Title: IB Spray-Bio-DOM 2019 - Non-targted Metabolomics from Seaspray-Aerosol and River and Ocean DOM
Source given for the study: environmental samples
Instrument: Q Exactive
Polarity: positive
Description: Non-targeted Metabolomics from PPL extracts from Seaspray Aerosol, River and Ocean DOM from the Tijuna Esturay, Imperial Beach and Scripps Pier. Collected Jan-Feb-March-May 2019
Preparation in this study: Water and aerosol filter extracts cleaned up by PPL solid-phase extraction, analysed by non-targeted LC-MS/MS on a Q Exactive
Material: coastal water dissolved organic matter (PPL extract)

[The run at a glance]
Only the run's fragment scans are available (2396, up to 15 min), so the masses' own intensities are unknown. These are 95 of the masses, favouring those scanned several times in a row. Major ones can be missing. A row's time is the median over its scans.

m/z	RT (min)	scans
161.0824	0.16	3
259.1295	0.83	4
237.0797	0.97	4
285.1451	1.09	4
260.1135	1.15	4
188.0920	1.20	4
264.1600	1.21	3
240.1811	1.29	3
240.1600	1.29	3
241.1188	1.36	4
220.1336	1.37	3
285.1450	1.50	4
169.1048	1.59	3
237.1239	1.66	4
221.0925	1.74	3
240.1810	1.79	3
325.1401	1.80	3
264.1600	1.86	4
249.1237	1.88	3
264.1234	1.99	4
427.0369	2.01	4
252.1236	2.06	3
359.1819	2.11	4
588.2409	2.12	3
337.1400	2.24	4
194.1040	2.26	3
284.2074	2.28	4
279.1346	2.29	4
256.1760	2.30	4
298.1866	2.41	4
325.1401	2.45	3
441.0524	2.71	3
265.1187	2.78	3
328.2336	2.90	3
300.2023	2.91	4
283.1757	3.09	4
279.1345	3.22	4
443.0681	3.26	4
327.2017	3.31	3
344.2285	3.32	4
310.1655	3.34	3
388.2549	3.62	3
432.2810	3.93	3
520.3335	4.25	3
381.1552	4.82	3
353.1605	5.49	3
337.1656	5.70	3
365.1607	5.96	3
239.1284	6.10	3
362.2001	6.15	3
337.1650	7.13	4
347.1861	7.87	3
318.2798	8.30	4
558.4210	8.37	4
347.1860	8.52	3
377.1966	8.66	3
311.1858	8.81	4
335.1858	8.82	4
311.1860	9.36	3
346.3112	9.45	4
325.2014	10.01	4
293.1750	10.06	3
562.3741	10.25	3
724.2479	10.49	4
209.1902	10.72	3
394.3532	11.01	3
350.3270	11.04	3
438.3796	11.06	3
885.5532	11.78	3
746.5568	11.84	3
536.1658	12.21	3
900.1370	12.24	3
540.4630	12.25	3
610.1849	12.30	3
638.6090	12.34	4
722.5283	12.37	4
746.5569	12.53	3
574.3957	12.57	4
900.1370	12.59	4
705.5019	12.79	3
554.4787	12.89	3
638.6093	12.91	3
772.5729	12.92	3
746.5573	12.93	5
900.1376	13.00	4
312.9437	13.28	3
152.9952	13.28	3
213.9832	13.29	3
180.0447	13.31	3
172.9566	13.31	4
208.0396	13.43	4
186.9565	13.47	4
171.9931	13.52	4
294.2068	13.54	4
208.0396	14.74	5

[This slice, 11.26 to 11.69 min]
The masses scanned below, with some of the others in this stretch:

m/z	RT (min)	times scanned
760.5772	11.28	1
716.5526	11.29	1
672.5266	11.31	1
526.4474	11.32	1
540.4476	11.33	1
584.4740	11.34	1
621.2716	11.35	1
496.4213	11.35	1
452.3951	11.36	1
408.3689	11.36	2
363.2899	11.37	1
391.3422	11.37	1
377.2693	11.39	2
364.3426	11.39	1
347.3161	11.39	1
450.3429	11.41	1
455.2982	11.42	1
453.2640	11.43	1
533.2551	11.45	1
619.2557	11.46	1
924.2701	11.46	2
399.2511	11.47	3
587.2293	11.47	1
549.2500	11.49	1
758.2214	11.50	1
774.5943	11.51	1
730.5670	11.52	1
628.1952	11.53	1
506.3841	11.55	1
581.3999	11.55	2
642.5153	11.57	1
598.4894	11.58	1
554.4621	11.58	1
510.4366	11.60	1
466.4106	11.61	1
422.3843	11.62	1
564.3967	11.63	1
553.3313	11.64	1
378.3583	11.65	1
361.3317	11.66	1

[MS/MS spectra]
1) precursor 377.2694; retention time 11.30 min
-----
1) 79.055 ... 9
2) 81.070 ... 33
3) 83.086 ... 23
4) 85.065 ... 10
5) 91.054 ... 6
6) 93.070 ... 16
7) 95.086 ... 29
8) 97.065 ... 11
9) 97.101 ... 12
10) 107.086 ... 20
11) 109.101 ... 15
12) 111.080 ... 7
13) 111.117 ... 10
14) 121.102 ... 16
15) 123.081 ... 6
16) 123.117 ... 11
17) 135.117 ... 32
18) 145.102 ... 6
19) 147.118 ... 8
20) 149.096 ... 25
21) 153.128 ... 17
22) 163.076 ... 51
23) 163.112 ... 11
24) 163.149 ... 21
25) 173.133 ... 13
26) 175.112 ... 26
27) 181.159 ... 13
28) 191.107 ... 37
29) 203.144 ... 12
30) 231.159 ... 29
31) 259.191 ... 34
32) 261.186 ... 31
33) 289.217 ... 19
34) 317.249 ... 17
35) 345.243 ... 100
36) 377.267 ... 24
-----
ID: Composition C23H37O4+; not identified further. (p = 0.99).
Peak formulas, by exact mass:
377.267: precursor
345.243: C22H33O3+ (CH4O lost)
317.249: C21H33O2+ (C2H4O2 lost)
289.217: C19H29O2+ (C4H8O2 lost)
261.186: C17H25O2+
259.191: C14H27O4+
231.159: C12H23O4+
203.144: C14H19O+
191.107: C12H15O2+
181.159: C12H21O+
175.112: C12H15O+
173.133: C13H17+
163.149: C12H19+
163.112: C11H15O+
163.076: C10H11O2+
153.128: C10H17O+
149.096: C10H13O+
147.118: C11H15+
145.102: C11H13+
135.117: C10H15+
123.117: C9H15+
123.081: C8H11O+
121.102: C9H13+
111.117: C8H15+
111.080: C7H11O+
109.101: C8H13+
107.086: C8H11+
97.101: C7H13+
97.065: C6H9O+
95.086: C7H11+
93.070: C7H9+
91.054: C7H7+
85.065: C5H9O+
83.086: C6H11+
81.070: C6H9+
79.055: C6H7+

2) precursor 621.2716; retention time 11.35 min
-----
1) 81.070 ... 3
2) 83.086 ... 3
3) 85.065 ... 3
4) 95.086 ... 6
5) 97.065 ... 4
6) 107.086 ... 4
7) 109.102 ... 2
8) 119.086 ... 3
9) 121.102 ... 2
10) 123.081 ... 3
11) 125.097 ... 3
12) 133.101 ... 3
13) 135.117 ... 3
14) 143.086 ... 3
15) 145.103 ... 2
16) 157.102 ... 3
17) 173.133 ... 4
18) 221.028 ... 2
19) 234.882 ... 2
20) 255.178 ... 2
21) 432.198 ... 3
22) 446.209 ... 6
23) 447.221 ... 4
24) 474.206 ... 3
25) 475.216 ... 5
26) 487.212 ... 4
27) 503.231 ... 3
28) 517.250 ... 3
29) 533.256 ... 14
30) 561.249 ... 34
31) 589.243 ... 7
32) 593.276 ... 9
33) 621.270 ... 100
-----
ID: Neutral losses: CO to 593.276. By mass alone: 173.133 C13H17+, 157.102 C12H13+, 143.086 C11H11+, 135.117 C10H15+, 133.101 C10H13+, 125.097 C8H13O+, 123.081 C8H11O+, 109.102 C8H13+, 107.086 C8H11+, 97.065 C6H9O+, 95.086 C7H11+, 85.065 C5H9O+, 83.086 C6H11+, 81.070 C6H9+.

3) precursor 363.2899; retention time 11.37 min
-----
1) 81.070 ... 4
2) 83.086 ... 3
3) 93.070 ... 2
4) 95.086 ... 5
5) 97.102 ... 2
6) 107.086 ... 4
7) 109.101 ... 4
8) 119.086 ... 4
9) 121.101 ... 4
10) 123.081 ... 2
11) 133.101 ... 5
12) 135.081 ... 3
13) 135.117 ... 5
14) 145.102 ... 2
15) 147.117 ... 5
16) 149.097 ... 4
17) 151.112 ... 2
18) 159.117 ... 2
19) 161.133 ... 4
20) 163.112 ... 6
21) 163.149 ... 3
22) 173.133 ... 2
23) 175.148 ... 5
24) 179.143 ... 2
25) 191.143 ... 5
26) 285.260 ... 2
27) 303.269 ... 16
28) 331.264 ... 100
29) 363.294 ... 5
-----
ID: Composition C23H39O3+; not identified further. (p = 1.00).
Peak formulas, by exact mass:
363.294: precursor
331.264: C22H35O2+ (CH4O lost)
303.269: C21H35O+ (C2H4O2 lost)
191.143: C13H19O+
175.148: C13H19+
163.112: C11H15O+
161.133: C12H17+
149.097: C10H13O+
147.117: C11H15+
135.117: C10H15+
133.101: C10H13+
121.101: C9H13+
119.086: C9H11+
107.086: C8H11+
95.086: C7H11+

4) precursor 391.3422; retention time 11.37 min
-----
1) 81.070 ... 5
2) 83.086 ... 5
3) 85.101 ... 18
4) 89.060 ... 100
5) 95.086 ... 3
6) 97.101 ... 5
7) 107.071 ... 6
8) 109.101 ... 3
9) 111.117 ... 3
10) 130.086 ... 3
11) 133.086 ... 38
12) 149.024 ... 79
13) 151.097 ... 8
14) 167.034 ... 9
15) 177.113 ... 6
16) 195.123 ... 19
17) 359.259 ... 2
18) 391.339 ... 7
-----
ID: [M+H]+ of C22H46O5; probably 2-[2-[2-(2-tetradecoxyethoxy)ethoxy]ethoxy]ethanol, CCCCCCCCCCCCCCOCCOCCOCCOCCO or a near isomer. (p = 0.70). Likely class: Organooxygen compounds.
Peak formulas, by exact mass:
391.339: precursor
195.123: C8H19O5+
151.097: C6H15O4+
107.071: C4H11O3+
97.101: C7H13+
85.101: C6H13+
83.086: C6H11+
81.070: C6H9+

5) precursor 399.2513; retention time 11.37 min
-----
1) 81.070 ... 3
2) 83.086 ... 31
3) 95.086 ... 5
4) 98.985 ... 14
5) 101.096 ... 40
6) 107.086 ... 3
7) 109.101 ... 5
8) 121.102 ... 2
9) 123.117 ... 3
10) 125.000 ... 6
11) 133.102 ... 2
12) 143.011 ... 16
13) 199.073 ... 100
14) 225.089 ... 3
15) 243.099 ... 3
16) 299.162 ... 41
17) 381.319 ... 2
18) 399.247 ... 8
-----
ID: Formula C18H39O7P, ion [M+H]+. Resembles Tri(butoxyethyl)phosphate (CCCCOCCOP(=O)(OCCOCCCC)OCCOCCCC) but not peak for peak; possibly an isomer. (Organic phosphoric acids and derivatives).
Peak formulas, by exact mass:
399.247: precursor
299.162: C12H28O6P+
243.099: C8H20O6P+
225.089: C8H18O5P+
199.073: C6H16O5P+
143.011: C2H8O5P+
125.000: C2H6O4P+
101.096: C6H13O+
98.985: H4O4P+
83.086: C6H11+

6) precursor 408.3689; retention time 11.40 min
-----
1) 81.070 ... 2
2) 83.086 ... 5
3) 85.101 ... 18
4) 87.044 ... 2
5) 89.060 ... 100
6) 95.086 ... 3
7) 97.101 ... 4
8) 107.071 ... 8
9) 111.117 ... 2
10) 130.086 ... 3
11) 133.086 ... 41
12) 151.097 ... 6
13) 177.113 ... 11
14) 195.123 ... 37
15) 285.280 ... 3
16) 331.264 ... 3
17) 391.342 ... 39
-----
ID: Elutes with scan 4, and the two masses fit one molecule, C22H46O5, as [M+H]+ there and [M+NH4]+ here. The ion is then C22H50NO5+.
Peak formulas, by exact mass:
391.342: C22H47O5+ (NH3 lost)
195.123: C8H19O5+
151.097: C6H15O4+
107.071: C4H11O3+
85.101: C6H13+
83.086: C6H11+
Possible structures for C22H46O5 [M+NH4]+ (probability):
2-[2-[2-(2-tetradecoxyethoxy)ethoxy]ethoxy]ethanol, CCCCCCCCCCCCCCOCCOCCOCCOCCO (56%)
not listed (44%)

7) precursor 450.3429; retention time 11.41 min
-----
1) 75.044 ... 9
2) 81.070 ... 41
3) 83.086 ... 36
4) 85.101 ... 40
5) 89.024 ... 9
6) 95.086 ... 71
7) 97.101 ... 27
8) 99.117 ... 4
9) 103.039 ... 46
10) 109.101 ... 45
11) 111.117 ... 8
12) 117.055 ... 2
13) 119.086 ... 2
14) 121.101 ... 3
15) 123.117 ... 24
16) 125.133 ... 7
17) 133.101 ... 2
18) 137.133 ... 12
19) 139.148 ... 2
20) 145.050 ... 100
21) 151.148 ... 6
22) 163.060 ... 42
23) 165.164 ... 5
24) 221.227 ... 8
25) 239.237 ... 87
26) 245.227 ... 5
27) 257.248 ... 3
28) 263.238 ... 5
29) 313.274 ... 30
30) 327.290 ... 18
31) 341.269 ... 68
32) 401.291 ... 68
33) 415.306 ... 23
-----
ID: Likely formula C23H44O7 ([M+NH4]+, ion C23H48NO7+). (p = 0.99).
Peak formulas, by exact mass:
415.306: C23H43O6+ (H2O + NH3 lost)
401.291: C22H41O6+
341.269: C20H37O4+
327.290: C20H39O3+
313.274: C19H37O3+
245.227: C18H29+
239.237: C16H31O+
221.227: C16H29+
165.164: C12H21+
163.060: C6H11O5+
151.148: C11H19+
145.050: C6H9O4+
137.133: C10H17+
125.133: C9H17+
123.117: C9H15+
111.117: C8H15+
109.101: C8H13+
103.039: C4H7O3+
97.101: C7H13+
95.086: C7H11+
89.024: C3H5O3+
85.101: C6H13+
83.086: C6H11+
81.070: C6H9+
75.044: C3H7O2+

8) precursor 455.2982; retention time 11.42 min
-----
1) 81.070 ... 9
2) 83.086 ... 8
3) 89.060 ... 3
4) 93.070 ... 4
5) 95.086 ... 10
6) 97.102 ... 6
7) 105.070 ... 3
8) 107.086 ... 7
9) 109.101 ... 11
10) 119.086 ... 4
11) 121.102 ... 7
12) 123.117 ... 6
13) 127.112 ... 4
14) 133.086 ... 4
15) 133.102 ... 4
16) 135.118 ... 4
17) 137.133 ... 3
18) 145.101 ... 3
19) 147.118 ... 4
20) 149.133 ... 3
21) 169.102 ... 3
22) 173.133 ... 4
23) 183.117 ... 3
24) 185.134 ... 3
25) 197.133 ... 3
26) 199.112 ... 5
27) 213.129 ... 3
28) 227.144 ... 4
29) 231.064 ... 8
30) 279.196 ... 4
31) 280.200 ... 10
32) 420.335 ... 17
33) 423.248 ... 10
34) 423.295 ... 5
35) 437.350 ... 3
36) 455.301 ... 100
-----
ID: Appears at about the same time as scan 7, and the two masses fit one molecule, C23H44O7, as [M+NH4]+ there and [M+Na]+ here. The ion is then C23H44NaO7+.
Peak formulas, by exact mass:
455.301: precursor
227.144: C16H19O+
199.112: C14H15O+
197.133: C15H17+
185.134: C14H17+
183.117: C14H15+
173.133: C13H17+
169.102: C13H13+
149.133: C11H17+
147.118: C11H15+
145.101: C11H13+
137.133: C10H17+
135.118: C10H15+
133.102: C10H13+
133.086: C6H13O3+
127.112: C8H15O+
123.117: C9H15+
121.102: C9H13+
119.086: C9H11+
109.101: C8H13+
107.086: C8H11+
105.070: C8H9+
97.102: C7H13+
95.086: C7H11+
93.070: C7H9+
89.060: C4H9O2+
83.086: C6H11+
81.070: C6H9+

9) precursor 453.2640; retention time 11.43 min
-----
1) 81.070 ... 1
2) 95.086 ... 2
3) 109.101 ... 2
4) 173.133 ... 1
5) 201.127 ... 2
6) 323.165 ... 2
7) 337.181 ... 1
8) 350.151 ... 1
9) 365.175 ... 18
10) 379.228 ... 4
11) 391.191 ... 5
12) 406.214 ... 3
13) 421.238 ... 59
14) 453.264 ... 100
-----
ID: Likely formula C28H36O5 ([M+H]+, ion C28H37O5+). (p = 0.70).
Peak formulas, by exact mass:
453.264: precursor
421.238: C27H33O4+ (CH4O lost)
391.191: C25H27O4+
379.228: C25H31O3+ (C3H6O2 lost)
365.175: C23H25O4+ (C5H12O lost)

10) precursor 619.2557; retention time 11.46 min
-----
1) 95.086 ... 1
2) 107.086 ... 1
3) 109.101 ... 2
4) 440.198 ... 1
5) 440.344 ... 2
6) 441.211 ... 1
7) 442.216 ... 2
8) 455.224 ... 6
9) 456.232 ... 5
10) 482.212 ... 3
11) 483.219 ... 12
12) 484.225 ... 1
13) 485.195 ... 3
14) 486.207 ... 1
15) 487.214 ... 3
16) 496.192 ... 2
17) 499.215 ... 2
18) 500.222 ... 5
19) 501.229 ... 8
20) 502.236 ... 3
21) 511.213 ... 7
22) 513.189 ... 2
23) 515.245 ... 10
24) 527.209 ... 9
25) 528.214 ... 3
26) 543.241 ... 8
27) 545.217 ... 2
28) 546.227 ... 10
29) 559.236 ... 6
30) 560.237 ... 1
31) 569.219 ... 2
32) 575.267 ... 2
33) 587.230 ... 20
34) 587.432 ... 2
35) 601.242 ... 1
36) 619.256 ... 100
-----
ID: Likely formula C36H34N4O6 ([M+H]+, ion C36H35N4O6+). (p = 0.95). Likely class: Tetrapyrroles and derivatives.
Peak formulas, by exact mass:
619.256: precursor
587.230: C35H31N4O5+ (CH4O lost)
575.267: C35H35N4O4+ (CO2 lost)
569.219: C35H29N4O4+
543.241: C34H31N4O3+ (C2H4O3 lost)
527.209: C33H27N4O3+ (C3H8O3 lost)
515.245: C33H31N4O2+
513.189: C29H27N3O6+•
500.222: C34H30NO3+
496.192: C34H26NO3+
487.214: C31H27N4O2+
486.207: C33H28NO3+
485.195: C28H27N3O5+•
482.212: C34H28NO2+
456.232: C33H30NO+
440.198: C27H26N3O3+
109.101: C8H13+
107.086: C8H11+
95.086: C7H11+

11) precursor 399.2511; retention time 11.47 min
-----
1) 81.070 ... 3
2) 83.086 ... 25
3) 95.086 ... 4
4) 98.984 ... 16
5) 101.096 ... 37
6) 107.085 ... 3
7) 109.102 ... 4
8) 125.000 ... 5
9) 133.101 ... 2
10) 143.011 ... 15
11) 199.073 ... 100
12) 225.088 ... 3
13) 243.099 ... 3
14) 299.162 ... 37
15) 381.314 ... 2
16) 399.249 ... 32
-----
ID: Formula C18H39O7P, ion [M+H]+. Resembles Tri(butoxyethyl)phosphate (C(COCCCC)OP(=O)(OCCOCCCC)OCCOCCCC) but not peak for peak; possibly an isomer. (Organic acids and derivatives / Organic phosphoric acids and derivatives).
Peak formulas, by exact mass:
399.249: precursor
299.162: C12H28O6P+
243.099: C8H20O6P+
225.088: C8H18O5P+
199.073: C6H16O5P+
143.011: C2H8O5P+
125.000: C2H6O4P+
101.096: C6H13O+
98.984: H4O4P+
83.086: C6H11+

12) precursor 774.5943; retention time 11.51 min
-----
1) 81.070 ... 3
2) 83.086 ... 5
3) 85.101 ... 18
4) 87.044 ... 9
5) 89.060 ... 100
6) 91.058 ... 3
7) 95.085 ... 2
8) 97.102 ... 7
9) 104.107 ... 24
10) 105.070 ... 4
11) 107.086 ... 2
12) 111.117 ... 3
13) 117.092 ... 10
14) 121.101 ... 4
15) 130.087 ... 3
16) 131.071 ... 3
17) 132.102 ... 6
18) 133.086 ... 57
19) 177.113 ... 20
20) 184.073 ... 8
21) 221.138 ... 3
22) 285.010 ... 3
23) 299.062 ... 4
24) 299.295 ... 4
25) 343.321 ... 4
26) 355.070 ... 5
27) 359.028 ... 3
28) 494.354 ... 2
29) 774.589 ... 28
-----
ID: Composition C39H84NO13+; not identified further. (p = 0.99). Likely class: Organooxygen compounds.
Peak formulas, by exact mass:
774.589: precursor
299.295: C19H39O2+
177.113: C8H17O4+
133.086: C6H13O3+
117.092: C6H13O2+
97.102: C7H13+
89.060: C4H9O2+
87.044: C4H7O2+
85.101: C6H13+
83.086: C6H11+

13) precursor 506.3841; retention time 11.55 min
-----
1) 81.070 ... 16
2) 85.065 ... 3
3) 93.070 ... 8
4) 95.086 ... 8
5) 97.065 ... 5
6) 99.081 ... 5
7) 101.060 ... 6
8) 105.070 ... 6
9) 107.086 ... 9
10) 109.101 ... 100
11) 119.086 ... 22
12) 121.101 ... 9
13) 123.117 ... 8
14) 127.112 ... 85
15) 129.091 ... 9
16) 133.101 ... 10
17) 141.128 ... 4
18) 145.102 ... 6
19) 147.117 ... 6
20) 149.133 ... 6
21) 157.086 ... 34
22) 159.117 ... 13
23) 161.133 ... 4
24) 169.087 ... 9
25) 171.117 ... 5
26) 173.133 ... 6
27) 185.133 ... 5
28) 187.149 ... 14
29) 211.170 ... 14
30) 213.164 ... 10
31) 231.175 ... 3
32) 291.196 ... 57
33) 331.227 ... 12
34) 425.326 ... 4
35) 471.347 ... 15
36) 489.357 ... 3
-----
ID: Composition C30H52NO5+; not identified further. (p = 1.00).
Peak formulas, by exact mass:
471.347: C30H47O4+ (H2O + NH3 lost)
331.227: C21H31O3+
291.196: C18H27O3+
213.164: C16H21+
211.170: C13H23O2+
187.149: C14H19+
185.133: C14H17+
173.133: C13H17+
171.117: C13H15+
169.087: C9H13O3+
159.117: C12H15+
157.086: C8H13O3+
149.133: C11H17+
147.117: C11H15+
145.102: C11H13+
133.101: C10H13+
129.091: C7H13O2+
127.112: C8H15O+
123.117: C9H15+
121.101: C9H13+
119.086: C9H11+
109.101: C8H13+
107.086: C8H11+
105.070: C8H9+
101.060: C5H9O2+
99.081: C6H11O+
97.065: C6H9O+
95.086: C7H11+
93.070: C7H9+
81.070: C6H9+

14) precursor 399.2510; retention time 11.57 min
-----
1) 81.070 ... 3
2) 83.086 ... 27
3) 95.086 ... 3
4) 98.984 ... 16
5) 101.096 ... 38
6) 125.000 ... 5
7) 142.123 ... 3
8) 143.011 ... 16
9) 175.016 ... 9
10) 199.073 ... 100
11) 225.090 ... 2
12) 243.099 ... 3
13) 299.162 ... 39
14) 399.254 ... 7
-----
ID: [M+H]+ of C18H39O7P. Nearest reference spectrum Tri(butoxyethyl)phosphate, CCCCOCCOP(=O)(OCCOCCCC)OCCOCCCC; the fit is partial, so an isomer is as likely. (Organic acids and derivatives > Organic phosphoric acids and derivatives).
Peak formulas, by exact mass:
399.254: precursor
299.162: C12H28O6P+
243.099: C8H20O6P+
225.090: C8H18O5P+
199.073: C6H16O5P+
143.011: C2H8O5P+
125.000: C2H6O4P+
101.096: C6H13O+
98.984: H4O4P+
83.086: C6H11+

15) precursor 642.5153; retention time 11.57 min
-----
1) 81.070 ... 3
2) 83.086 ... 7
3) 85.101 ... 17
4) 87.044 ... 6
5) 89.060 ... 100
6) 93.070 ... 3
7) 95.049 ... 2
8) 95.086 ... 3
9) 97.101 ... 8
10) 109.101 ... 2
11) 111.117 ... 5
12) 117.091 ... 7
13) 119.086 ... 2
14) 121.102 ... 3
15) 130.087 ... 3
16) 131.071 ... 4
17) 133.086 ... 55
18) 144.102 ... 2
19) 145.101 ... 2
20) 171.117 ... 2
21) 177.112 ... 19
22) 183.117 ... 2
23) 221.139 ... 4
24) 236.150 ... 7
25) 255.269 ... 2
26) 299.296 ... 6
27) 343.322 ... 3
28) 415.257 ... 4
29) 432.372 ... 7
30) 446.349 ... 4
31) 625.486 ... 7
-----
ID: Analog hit: Polidocanol | CCCCCCCCCCCCOCCOCCOCCOCCOCCOCCOCCOCCOCCO | [M+NH4]+ | delta +42.0470 | +C3H6. Ion C33H72NO10+, neutral C33H68O10. The link is tentative.
Peak formulas, by exact mass:
343.322: C21H43O3+
255.269: C17H35O+
221.139: C10H21O5+
177.112: C8H17O4+
133.086: C6H13O3+
131.071: C6H11O3+
117.091: C6H13O2+
111.117: C8H15+
97.101: C7H13+
89.060: C4H9O2+
87.044: C4H7O2+
85.101: C6H13+
83.086: C6H11+

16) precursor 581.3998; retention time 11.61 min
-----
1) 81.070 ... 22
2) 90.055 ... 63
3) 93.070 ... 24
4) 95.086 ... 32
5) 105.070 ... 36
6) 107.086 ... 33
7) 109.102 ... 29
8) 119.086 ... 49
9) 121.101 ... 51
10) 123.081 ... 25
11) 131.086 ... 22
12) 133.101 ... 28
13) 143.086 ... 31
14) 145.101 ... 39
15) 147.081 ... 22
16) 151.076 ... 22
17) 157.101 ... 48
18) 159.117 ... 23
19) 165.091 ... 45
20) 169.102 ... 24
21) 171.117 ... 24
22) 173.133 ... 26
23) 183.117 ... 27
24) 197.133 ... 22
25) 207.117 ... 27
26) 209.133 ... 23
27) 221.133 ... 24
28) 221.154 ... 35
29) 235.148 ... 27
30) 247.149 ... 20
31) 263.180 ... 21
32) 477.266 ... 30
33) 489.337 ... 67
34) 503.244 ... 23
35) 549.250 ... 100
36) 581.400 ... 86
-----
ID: Likely formula C40H52O3 ([M+H]+, ion C40H53O3+). (p = 0.78).
Peak formulas, by exact mass:
581.400: precursor
489.337: C33H45O3+ (C7H8 lost)
263.180: C20H23+
247.149: C19H19+
235.148: C18H19+
221.154: C14H21O2+
221.133: C17H17+
209.133: C16H17+
207.117: C16H15+
197.133: C15H17+
183.117: C14H15+
173.133: C13H17+
171.117: C13H15+
169.102: C13H13+
165.091: C10H13O2+
159.117: C12H15+
157.101: C12H13+
151.076: C9H11O2+
147.081: C10H11O+
145.101: C11H13+
143.086: C11H11+
133.101: C10H13+
131.086: C10H11+
123.081: C8H11O+
121.101: C9H13+
119.086: C9H11+
109.102: C8H13+
107.086: C8H11+
105.070: C8H9+
95.086: C7H11+
93.070: C7H9+
81.070: C6H9+

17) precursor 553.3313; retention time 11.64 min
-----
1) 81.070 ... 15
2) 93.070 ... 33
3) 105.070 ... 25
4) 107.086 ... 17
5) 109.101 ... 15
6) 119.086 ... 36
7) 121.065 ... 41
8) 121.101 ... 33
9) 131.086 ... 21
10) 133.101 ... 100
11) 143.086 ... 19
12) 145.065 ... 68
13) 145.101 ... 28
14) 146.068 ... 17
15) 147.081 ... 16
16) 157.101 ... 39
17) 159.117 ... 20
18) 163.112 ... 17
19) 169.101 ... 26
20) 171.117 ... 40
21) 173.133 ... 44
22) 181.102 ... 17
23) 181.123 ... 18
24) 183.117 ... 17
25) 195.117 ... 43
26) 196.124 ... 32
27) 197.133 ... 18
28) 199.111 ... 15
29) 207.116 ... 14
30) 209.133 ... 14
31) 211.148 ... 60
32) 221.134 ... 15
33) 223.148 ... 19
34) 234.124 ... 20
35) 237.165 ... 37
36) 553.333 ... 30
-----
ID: By mass alone: 173.133 C13H17+, 171.117 C13H15+, 169.101 C13H13+, 163.112 C11H15O+, 159.117 C12H15+, 157.101 C12H13+, 145.101 C11H13+, 143.086 C11H11+, 133.101 C10H13+, 131.086 C10H11+, 121.101 C9H13+, 121.065 C8H9O+, 119.086 C9H11+, 109.101 C8H13+, 107.086 C8H11+, 105.070 C8H9+, 93.070 C7H9+, 81.070 C6H9+.

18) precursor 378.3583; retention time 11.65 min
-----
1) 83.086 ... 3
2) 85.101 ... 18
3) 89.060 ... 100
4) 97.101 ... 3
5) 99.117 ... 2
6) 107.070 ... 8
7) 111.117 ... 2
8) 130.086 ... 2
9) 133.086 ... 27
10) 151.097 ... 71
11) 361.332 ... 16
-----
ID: Tentatively 2-[2-(2-pentadecoxyethoxy)ethoxy]ethanol, CCCCCCCCCCCCCCCOCCOCCOCCO or a related isomer (C21H44O4, [M+NH4]+). (p = 0.66). Likely class: Organooxygen compounds.
Peak formulas, by exact mass:
361.332: C21H45O4+ (NH3 lost)
151.097: C6H15O4+
107.070: C4H11O3+
85.101: C6H13+

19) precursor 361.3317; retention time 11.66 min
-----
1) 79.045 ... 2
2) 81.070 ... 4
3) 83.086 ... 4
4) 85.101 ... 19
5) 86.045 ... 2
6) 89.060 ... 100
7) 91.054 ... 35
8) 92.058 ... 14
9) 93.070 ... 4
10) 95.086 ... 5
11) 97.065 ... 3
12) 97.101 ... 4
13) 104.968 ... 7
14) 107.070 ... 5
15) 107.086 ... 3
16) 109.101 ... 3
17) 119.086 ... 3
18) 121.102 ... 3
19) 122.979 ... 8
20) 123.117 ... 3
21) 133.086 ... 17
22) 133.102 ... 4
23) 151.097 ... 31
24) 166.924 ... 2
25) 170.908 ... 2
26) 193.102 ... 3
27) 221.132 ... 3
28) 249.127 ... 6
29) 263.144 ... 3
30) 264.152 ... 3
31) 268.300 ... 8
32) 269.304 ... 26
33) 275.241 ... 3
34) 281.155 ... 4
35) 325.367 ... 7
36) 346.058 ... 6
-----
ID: Elutes with scan 18, and the two masses fit one molecule, C21H44O4, as [M+NH4]+ there and [M+H]+ here. That would make the ion C21H45O4+.
Peak formulas, by exact mass:
151.097: C6H15O4+
107.070: C4H11O3+
95.086: C7H11+
91.054: C7H7+
85.101: C6H13+
83.086: C6H11+
81.070: C6H9+
Possible structures for C21H44O4 [M+H]+ (probability):
2-[2-(2-pentadecoxyethoxy)ethoxy]ethanol, CCCCCCCCCCCCCCCOCCOCCOCCO (47%)
not listed (53%)

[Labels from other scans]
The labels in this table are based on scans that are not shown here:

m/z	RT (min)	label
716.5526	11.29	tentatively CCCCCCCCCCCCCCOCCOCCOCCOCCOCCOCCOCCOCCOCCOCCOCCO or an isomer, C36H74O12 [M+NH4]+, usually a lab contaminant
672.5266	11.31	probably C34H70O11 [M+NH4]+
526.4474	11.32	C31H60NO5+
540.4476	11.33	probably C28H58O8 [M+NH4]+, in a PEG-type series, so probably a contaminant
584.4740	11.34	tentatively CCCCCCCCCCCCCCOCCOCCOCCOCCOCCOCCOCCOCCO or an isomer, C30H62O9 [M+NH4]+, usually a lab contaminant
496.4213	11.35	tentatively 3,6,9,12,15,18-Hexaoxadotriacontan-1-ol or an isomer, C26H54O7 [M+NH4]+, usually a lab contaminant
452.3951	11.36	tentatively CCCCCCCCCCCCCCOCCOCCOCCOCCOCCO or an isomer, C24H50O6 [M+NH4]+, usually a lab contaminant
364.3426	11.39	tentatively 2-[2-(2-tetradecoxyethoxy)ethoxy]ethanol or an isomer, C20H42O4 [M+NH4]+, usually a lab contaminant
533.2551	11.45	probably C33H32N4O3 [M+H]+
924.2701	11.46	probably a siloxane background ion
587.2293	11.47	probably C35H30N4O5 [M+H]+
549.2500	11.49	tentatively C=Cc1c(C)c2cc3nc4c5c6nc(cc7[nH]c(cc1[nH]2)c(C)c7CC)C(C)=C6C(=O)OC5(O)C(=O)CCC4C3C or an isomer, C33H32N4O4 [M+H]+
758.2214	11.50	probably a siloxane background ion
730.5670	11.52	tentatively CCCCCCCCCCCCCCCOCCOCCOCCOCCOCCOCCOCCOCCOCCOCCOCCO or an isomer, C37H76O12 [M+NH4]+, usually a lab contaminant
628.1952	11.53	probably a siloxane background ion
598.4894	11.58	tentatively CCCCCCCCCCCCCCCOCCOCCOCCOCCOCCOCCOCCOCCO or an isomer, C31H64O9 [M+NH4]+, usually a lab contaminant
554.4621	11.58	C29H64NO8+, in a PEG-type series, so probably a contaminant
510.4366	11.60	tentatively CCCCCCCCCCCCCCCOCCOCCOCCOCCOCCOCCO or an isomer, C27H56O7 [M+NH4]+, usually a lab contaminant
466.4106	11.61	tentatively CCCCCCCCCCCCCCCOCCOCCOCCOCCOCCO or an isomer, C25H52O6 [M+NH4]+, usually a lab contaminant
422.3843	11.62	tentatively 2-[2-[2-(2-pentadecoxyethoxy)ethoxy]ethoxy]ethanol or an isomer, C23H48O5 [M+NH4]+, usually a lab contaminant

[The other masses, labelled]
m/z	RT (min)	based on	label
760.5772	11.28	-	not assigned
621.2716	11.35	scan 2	not assigned
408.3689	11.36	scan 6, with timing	probably [M+NH4]+ of the molecule that gives 391.3422 (C22H46O5), usually a lab contaminant
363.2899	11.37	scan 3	C23H39O3+
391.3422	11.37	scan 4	likely 2-[2-[2-(2-tetradecoxyethoxy)ethoxy]ethoxy]ethanol or an isomer, C22H46O5 [M+H]+, usually a lab contaminant
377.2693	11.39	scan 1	C23H37O4+
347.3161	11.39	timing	probably [M+H]+ of the molecule that gives 364.3426 (tentatively 2-[2-(2-tetradecoxyethoxy)ethoxy]ethanol or an isomer), usually a lab contaminant
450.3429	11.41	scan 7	probably C23H44O7 [M+NH4]+
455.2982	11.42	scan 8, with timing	probably [M+Na]+ of the molecule that gives 450.3429 (C23H44O7)
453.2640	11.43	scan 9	probably C28H36O5 [M+H]+
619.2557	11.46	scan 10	probably C36H34N4O6 [M+H]+
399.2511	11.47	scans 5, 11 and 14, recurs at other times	tentatively Tri(butoxyethyl)phosphate or an isomer, C18H39O7P [M+H]+, usually a lab contaminant (perhaps background, or a peak's tail)
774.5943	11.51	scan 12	C39H84NO13+
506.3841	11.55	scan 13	C30H52NO5+
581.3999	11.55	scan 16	probably C40H52O3 [M+H]+
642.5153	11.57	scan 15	probably C33H68O10 [M+NH4]+, in a PEG-type series, so probably a contaminant
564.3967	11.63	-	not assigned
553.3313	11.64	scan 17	not assigned
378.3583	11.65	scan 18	tentatively 2-[2-(2-pentadecoxyethoxy)ethoxy]ethanol or an isomer, C21H44O4 [M+NH4]+, usually a lab contaminant
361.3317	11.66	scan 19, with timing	probably [M+H]+ of the molecule that gives 378.3583 (tentatively 2-[2-(2-pentadecoxyethoxy)ethoxy]ethanol or an isomer), usually a lab contaminant

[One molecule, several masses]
- At 11.37 min, 2 masses probably come from one molecule, likely 2-[2-[2-(2-tetradecoxyethoxy)ethoxy]ethoxy]ethanol or an isomer (C22H46O5), usually a lab contaminant: 391.3422 [M+H]+ and 408.3689 [M+NH4]+.
- At 11.39 min, 2 masses probably come from one molecule, tentatively 2-[2-(2-tetradecoxyethoxy)ethoxy]ethanol or an isomer (C20H42O4), usually a lab contaminant: 364.3426 [M+NH4]+ and 347.3161 [M+H]+.
- At 11.41 min, 2 masses probably come from one molecule, C23H44O7: 450.3429 [M+NH4]+ and 455.2982 [M+Na]+.
- At 11.65 min, 2 masses probably come from one molecule, tentatively 2-[2-(2-pentadecoxyethoxy)ethoxy]ethanol or an isomer (C21H44O4), usually a lab contaminant: 378.3583 [M+NH4]+ and 361.3317 [M+H]+.